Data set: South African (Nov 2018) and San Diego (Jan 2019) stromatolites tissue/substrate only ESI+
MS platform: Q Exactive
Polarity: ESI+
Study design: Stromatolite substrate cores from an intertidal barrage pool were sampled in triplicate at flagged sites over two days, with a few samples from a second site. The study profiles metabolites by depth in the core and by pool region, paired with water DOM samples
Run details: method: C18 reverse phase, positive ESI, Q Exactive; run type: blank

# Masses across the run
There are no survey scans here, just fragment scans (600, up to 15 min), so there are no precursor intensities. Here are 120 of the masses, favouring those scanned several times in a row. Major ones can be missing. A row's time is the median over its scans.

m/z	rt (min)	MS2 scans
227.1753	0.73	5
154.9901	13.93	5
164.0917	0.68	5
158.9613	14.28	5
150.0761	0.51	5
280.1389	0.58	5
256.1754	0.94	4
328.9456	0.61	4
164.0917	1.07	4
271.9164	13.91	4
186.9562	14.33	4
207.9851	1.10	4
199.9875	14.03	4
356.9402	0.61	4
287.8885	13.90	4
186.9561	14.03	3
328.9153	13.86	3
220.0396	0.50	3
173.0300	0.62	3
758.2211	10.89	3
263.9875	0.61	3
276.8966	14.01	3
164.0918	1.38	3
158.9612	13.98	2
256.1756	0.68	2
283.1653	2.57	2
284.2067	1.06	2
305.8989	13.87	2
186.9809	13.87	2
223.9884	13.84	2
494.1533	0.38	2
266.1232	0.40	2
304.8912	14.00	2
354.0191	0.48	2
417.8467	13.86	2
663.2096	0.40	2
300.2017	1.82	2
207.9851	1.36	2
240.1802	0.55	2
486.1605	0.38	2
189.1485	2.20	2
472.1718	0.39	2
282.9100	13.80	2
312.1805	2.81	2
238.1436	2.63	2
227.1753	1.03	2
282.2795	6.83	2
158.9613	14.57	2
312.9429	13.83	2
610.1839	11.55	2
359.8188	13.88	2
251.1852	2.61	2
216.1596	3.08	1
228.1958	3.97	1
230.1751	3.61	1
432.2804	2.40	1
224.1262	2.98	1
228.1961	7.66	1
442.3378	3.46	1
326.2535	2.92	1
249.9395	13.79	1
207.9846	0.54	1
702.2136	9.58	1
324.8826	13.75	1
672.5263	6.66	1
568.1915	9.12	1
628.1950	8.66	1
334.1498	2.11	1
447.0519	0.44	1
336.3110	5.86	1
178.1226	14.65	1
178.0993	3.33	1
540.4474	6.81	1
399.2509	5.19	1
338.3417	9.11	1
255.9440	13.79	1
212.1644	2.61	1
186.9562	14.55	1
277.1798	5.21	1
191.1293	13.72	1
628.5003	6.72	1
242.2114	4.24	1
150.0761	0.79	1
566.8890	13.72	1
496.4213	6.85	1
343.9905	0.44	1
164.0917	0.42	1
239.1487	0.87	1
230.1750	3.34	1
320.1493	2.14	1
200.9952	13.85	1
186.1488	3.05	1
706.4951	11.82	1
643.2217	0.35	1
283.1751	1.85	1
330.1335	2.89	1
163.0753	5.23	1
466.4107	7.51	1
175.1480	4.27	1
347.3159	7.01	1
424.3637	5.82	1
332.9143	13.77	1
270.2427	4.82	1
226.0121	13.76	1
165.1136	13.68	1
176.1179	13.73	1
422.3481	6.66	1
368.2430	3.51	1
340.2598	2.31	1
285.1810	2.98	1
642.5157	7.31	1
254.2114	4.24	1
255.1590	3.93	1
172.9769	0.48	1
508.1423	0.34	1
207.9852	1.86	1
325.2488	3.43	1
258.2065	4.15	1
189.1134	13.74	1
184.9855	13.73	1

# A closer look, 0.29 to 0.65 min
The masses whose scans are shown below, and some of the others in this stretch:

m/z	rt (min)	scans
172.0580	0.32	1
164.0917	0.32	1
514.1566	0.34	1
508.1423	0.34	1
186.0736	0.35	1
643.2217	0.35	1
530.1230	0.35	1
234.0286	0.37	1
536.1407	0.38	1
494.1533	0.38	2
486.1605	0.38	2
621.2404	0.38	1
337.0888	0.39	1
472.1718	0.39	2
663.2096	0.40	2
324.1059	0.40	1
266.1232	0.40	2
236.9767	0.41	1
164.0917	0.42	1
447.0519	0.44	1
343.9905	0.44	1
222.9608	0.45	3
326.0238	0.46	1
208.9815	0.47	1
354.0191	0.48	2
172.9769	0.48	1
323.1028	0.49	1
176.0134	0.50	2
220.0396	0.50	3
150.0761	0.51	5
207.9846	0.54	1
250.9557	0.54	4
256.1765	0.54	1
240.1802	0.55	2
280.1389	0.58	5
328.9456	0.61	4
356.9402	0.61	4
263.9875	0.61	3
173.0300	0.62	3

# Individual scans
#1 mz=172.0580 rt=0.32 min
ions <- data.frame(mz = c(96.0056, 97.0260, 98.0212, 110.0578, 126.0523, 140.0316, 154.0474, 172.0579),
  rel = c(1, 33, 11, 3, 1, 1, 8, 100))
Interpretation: Ion formula C5H11NNaO4+; adduct and structure open.
Peak formulas, by exact mass: 97.0260 C3H6NaO2+ (loss of C2H5NO2); 98.0212 C2H5NNaO2+ (loss of C3H6O2); 110.0578 C4H9NNaO+ (loss of CH2O3); 154.0474 C5H9NNaO3+ (loss of H2O); 172.0579 C5H11NNaO4+ precursor

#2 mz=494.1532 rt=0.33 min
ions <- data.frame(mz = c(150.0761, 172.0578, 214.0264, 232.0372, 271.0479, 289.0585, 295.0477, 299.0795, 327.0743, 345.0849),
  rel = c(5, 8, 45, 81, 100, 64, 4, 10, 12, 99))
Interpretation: Candidate ion formulas, none certain: C23H25N3NaO8+ 0.15.

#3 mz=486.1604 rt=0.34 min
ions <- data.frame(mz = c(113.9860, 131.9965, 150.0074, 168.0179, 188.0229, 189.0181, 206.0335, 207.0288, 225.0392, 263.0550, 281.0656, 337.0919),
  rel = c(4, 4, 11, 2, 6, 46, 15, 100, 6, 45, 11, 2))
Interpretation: Best ion formula, uncertain: C21H28NO12+.
Peak formulas, by exact mass: 207.0288 C10H7O5+; 225.0392 C10H9O6+; 263.0550 C13H11O6+; 281.0656 C13H13O7+

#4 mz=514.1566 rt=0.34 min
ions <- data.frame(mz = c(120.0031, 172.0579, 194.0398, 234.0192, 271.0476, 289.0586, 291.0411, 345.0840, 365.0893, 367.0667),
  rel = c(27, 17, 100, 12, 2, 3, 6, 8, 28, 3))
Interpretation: C19H28F3N3O8P+ fits the precursor's mass; [M+H]+ of C19H27F3N3O8P. Structure not assigned.
Peak formulas, by exact mass: 172.0579 C5H9F3NO2+

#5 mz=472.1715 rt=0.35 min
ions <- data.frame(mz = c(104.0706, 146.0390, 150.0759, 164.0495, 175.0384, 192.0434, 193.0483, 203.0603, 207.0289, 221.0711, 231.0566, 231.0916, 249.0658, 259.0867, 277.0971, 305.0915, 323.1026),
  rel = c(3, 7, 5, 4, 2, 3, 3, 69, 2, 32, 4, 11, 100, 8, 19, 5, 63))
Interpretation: Candidate ion formulas, none certain: C23H26N3O8+ 0.32.

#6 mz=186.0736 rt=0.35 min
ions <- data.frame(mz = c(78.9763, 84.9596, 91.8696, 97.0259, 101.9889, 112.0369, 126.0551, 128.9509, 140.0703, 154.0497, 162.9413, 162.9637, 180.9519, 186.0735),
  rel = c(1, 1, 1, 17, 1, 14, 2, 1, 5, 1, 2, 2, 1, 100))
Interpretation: Best ion formula, uncertain: C6H13NNaO4+.
Peak formulas, by exact mass: 97.0259 C3H6NaO2+ (loss of C3H7NO2); 112.0369 C3H7NNaO2+ (loss of C3H6O2); 126.0551 C6H8NO2+; 186.0735 C6H13NNaO4+ precursor

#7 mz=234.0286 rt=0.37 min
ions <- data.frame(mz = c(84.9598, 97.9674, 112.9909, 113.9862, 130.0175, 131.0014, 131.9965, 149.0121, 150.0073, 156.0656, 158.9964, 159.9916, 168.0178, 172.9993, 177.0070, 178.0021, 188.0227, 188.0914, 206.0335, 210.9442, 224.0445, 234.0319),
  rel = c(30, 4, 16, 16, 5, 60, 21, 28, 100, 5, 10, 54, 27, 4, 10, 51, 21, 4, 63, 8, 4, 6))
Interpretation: Precursor loses CO to 206.0335, CH2O2 to 188.0227, C2H5NO2 to 158.9964. Candidate ion formulas, none certain: C4H14NO6P2+ 0.11.

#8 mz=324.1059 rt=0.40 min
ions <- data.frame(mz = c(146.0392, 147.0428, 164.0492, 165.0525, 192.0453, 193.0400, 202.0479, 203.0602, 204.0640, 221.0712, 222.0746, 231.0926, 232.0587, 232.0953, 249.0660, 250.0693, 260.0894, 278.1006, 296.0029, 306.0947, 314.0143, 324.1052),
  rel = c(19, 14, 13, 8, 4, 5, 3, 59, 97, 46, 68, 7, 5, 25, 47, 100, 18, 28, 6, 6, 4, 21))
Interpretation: Precursor loses CH2O2 to 278.1006, CH2O2 + H2O to 260.0894.

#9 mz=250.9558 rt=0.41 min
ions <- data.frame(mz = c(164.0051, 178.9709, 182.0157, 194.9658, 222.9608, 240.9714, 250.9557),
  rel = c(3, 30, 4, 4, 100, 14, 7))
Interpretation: Reads as inorganic or metal-containing ion.

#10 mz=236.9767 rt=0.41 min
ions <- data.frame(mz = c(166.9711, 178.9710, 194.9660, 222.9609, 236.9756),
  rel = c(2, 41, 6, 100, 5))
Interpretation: Reads as inorganic or metal-containing ion.

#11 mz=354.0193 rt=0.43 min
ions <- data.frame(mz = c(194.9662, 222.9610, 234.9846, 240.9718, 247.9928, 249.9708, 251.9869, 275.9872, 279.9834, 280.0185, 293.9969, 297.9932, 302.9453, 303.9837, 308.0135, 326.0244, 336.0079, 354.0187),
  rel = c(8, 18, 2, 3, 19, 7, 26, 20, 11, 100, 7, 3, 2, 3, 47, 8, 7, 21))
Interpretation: Precursor loses CH2O2 to 308.0135, C2H2O3 to 280.0185. Candidate ion formulas, none certain: C15H13ClNO5S+ 0.11; C8H14NNaO11P+ 0.11.

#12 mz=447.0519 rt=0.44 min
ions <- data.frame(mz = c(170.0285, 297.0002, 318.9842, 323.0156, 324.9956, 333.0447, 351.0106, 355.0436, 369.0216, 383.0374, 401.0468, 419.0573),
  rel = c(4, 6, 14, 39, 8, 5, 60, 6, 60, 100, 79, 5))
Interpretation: Precursor loses CH2O2 to 401.0468. Candidate ion formulas, none certain: C15H15N2O14+ 0.55; C16H19N2O9S2+ 0.39. The first would be C15H14N2O14 as [M+H]+. Assuming C15H15N2O14+: assigned ions: 419.0573 C14H15N2O13+, 401.0468 C14H13N2O12+, 383.0374 C14H11N2O11+, 369.0216 C13H9N2O11+, 351.0106 C13H7N2O10+, 333.0447 C12H13O11+, 323.0156 C12H7N2O9+, 170.0285 C3H8NO7+.

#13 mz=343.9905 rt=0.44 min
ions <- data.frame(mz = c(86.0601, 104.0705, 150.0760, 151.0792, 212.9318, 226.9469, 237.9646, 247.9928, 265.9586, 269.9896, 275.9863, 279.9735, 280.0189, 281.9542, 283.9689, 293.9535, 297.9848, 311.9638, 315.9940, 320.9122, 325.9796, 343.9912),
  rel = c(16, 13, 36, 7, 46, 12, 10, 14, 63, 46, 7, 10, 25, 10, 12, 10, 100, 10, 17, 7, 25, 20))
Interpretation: Reads as inorganic or metal-containing ion.

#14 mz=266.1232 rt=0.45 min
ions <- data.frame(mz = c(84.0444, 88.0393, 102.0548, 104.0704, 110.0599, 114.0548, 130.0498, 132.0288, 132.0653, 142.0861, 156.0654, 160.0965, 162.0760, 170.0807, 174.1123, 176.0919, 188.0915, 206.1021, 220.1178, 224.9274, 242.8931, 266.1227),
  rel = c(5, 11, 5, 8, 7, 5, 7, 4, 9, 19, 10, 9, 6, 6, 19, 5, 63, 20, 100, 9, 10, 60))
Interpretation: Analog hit: a known compound | O=C(O)CC(NCC(O)C(O)CO)C(=O)O | [M+H]+ | delta +28.0313 | +C2H4. Likely C10H19NO7, observed as [M+H]+. The scaffold is a hypothesis.
Peak formulas, by exact mass: 84.0444 C4H6NO+; 88.0393 C3H6NO2+; 102.0548 C4H8NO2+; 104.0704 C4H10NO2+; 114.0548 C5H8NO2+; 132.0653 C5H10NO3+; 142.0861 C7H12NO2+; 156.0654 C7H10NO3+; 160.0965 C7H14NO3+; 162.0760 C6H12NO4+; 170.0807 C8H12NO3+; 188.0915 C8H14NO4+ (loss of C2H6O3); 206.1021 C8H16NO5+ (loss of C2H4O2); 220.1178 C9H18NO5+ (loss of CH2O2); 266.1227 C10H20NO7+ precursor

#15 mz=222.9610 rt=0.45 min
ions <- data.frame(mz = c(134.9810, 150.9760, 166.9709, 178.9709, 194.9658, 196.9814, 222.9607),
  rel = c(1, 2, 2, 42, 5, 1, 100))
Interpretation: Reads as inorganic or metal-containing ion.

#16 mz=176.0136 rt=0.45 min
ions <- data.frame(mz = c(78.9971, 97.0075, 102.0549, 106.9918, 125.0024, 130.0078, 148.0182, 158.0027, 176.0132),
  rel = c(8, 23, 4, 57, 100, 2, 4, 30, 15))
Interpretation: Precursor loses H2O to 158.0027. Candidate ion formulas, none certain: C4H6N3O3S+ 0.21.

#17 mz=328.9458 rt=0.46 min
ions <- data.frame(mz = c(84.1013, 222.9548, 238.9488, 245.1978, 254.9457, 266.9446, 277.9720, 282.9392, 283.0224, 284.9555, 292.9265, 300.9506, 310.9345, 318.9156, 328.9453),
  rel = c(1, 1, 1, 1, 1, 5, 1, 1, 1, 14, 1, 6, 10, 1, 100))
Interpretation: Reads as inorganic or metal-containing ion.

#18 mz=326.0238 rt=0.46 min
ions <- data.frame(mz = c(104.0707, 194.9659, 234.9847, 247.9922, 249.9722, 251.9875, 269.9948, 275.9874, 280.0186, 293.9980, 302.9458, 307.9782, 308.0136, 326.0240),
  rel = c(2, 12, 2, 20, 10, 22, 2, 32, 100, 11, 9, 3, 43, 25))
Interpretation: Precursor loses H2O to 308.0136, CH4O to 293.9980, CH2O2 to 280.0186. Candidate ion formulas, none certain: C10H17BrNO6+ 0.21.

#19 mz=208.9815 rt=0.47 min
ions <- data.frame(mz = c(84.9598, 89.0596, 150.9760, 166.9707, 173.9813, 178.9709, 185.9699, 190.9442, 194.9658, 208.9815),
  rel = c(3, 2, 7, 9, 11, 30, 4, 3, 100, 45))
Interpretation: Reads as inorganic or metal-containing ion.

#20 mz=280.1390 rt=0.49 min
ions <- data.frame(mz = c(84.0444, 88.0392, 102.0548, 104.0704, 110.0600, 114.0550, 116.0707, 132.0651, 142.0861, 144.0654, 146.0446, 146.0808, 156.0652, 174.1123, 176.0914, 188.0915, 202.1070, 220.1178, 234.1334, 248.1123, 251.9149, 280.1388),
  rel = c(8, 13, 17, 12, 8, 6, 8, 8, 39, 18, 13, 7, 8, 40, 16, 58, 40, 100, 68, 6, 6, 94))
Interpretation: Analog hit: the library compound | O=C(O)CC(NCC(O)C(O)CO)C(=O)O | [M+H]+ | delta +42.0470 | +C3H6. Likely C11H21NO7, observed as [M+H]+. The formula is firmer than the structure.
Peak formulas, by exact mass: 84.0444 C4H6NO+; 88.0392 C3H6NO2+; 102.0548 C4H8NO2+; 104.0704 C4H10NO2+; 114.0550 C5H8NO2+; 132.0651 C5H10NO3+; 142.0861 C7H12NO2+; 146.0446 C5H8NO4+; 174.1123 C8H16NO3+; 176.0914 C7H14NO4+; 188.0915 C8H14NO4+ (loss of C3H8O3); 202.1070 C9H16NO4+ (loss of C2H6O3); 220.1178 C9H18NO5+ (loss of C2H4O2); 234.1334 C10H20NO5+ (loss of CH2O2); 280.1388 C11H22NO7+ precursor

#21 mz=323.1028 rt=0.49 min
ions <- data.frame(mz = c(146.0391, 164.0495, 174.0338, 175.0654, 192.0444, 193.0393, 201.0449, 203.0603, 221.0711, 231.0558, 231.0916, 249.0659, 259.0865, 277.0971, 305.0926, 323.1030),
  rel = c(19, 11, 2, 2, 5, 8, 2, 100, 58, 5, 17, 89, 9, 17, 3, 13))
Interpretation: Level 4: C18H15N2O4+.
Peak formulas, by exact mass: 221.0711 C14H9N2O+; 231.0916 C16H11N2+ (loss of C2H4O4); 249.0659 C15H9N2O2+ (loss of C3H6O2); 259.0865 C17H11N2O+ (loss of CH2O2 + H2O); 277.0971 C17H13N2O2+ (loss of CH2O2); 323.1030 C18H15N2O4+ precursor

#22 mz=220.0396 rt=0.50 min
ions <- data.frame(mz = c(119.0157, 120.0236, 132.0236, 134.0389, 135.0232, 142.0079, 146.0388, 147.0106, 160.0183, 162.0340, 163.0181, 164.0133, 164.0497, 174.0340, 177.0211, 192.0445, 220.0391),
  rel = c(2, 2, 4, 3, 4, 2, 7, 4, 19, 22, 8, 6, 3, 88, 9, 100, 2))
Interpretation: Precursor loses CO to 192.0445, CH2O2 to 174.0340, C2H4O2 to 160.0183. Candidate ion formulas, none certain: C6H10N3O4S+ 0.22.

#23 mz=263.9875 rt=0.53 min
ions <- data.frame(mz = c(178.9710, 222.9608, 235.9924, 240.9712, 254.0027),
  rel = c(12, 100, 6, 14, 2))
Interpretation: Reads as inorganic or metal-containing ion.

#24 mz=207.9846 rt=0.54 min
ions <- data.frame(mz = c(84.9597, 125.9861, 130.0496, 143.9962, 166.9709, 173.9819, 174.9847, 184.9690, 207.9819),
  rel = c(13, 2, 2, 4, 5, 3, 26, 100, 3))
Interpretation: Reads as inorganic or metal-containing ion.

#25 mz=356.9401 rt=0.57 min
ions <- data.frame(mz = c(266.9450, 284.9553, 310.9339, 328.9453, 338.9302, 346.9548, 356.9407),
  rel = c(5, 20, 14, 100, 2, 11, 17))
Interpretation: Reads as inorganic or metal-containing ion.

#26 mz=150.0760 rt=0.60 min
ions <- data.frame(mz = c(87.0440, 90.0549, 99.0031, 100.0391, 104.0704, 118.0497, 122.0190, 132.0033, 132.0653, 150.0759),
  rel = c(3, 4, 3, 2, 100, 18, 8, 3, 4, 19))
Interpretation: C5H12NO4+; most likely C5H11NO4 as [M+H]+. No structure assigned.
Peak formulas, by exact mass: 104.0704 C4H10NO2+ (loss of CH2O2); 118.0497 C4H8NO3+ (loss of CH4O); 150.0759 C5H12NO4+ precursor
Structure candidates for C5H11NO4 [M+H]+, most likely first: 2-amino-3-hydroxy-4-methoxybutanoic acid, COCC(O)C(N)C(=O)O: 8%; COCC(N)(CO)C(=O)O (in silico): 3%; other: 89%

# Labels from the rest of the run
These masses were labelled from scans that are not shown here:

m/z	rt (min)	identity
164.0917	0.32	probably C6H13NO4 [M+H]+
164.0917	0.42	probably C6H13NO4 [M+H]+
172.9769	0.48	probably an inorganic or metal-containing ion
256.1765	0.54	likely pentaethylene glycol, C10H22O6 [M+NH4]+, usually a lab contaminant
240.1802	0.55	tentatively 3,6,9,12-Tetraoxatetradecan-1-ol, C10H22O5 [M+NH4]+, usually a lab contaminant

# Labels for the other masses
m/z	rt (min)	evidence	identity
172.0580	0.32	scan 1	C5H11NNaO4+
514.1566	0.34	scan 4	probably C19H27F3N3O8P [M+H]+
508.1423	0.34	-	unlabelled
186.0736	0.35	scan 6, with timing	probably [M+Na]+ of the molecule that gives 164.0917 (C6H13NO4)
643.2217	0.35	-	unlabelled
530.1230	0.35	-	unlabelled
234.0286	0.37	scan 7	unlabelled
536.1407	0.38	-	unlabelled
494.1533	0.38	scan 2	unlabelled
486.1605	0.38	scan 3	tentatively C21H28NO12+
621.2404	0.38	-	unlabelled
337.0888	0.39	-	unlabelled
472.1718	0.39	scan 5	unlabelled
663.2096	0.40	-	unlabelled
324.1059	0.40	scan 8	unlabelled
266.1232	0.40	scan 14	probably C10H19NO7 [M+H]+
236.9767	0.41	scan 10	probably an inorganic or metal-containing ion
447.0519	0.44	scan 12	unlabelled
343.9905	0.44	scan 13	probably an inorganic or metal-containing ion
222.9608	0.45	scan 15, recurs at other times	probably an inorganic or metal-containing ion (perhaps background, or a peak's tail)
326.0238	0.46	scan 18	unlabelled
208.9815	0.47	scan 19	probably an inorganic or metal-containing ion
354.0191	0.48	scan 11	unlabelled
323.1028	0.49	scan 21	C18H15N2O4+
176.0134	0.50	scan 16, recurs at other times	unlabelled (perhaps background, or a peak's tail)
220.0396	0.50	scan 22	unlabelled
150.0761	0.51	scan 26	probably C5H11NO4 [M+H]+
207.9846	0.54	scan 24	probably an inorganic or metal-containing ion
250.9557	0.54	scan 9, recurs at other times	probably an inorganic or metal-containing ion (perhaps background, or a peak's tail)
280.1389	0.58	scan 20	probably C11H21NO7 [M+H]+
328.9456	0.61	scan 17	probably an inorganic or metal-containing ion
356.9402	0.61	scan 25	probably an inorganic or metal-containing ion
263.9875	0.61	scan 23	probably an inorganic or metal-containing ion
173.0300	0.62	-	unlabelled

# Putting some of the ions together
- At 0.42 min, 2 masses probably come from one molecule, C6H13NO4: 164.0917 [M+H]+ and 186.0736 [M+Na]+.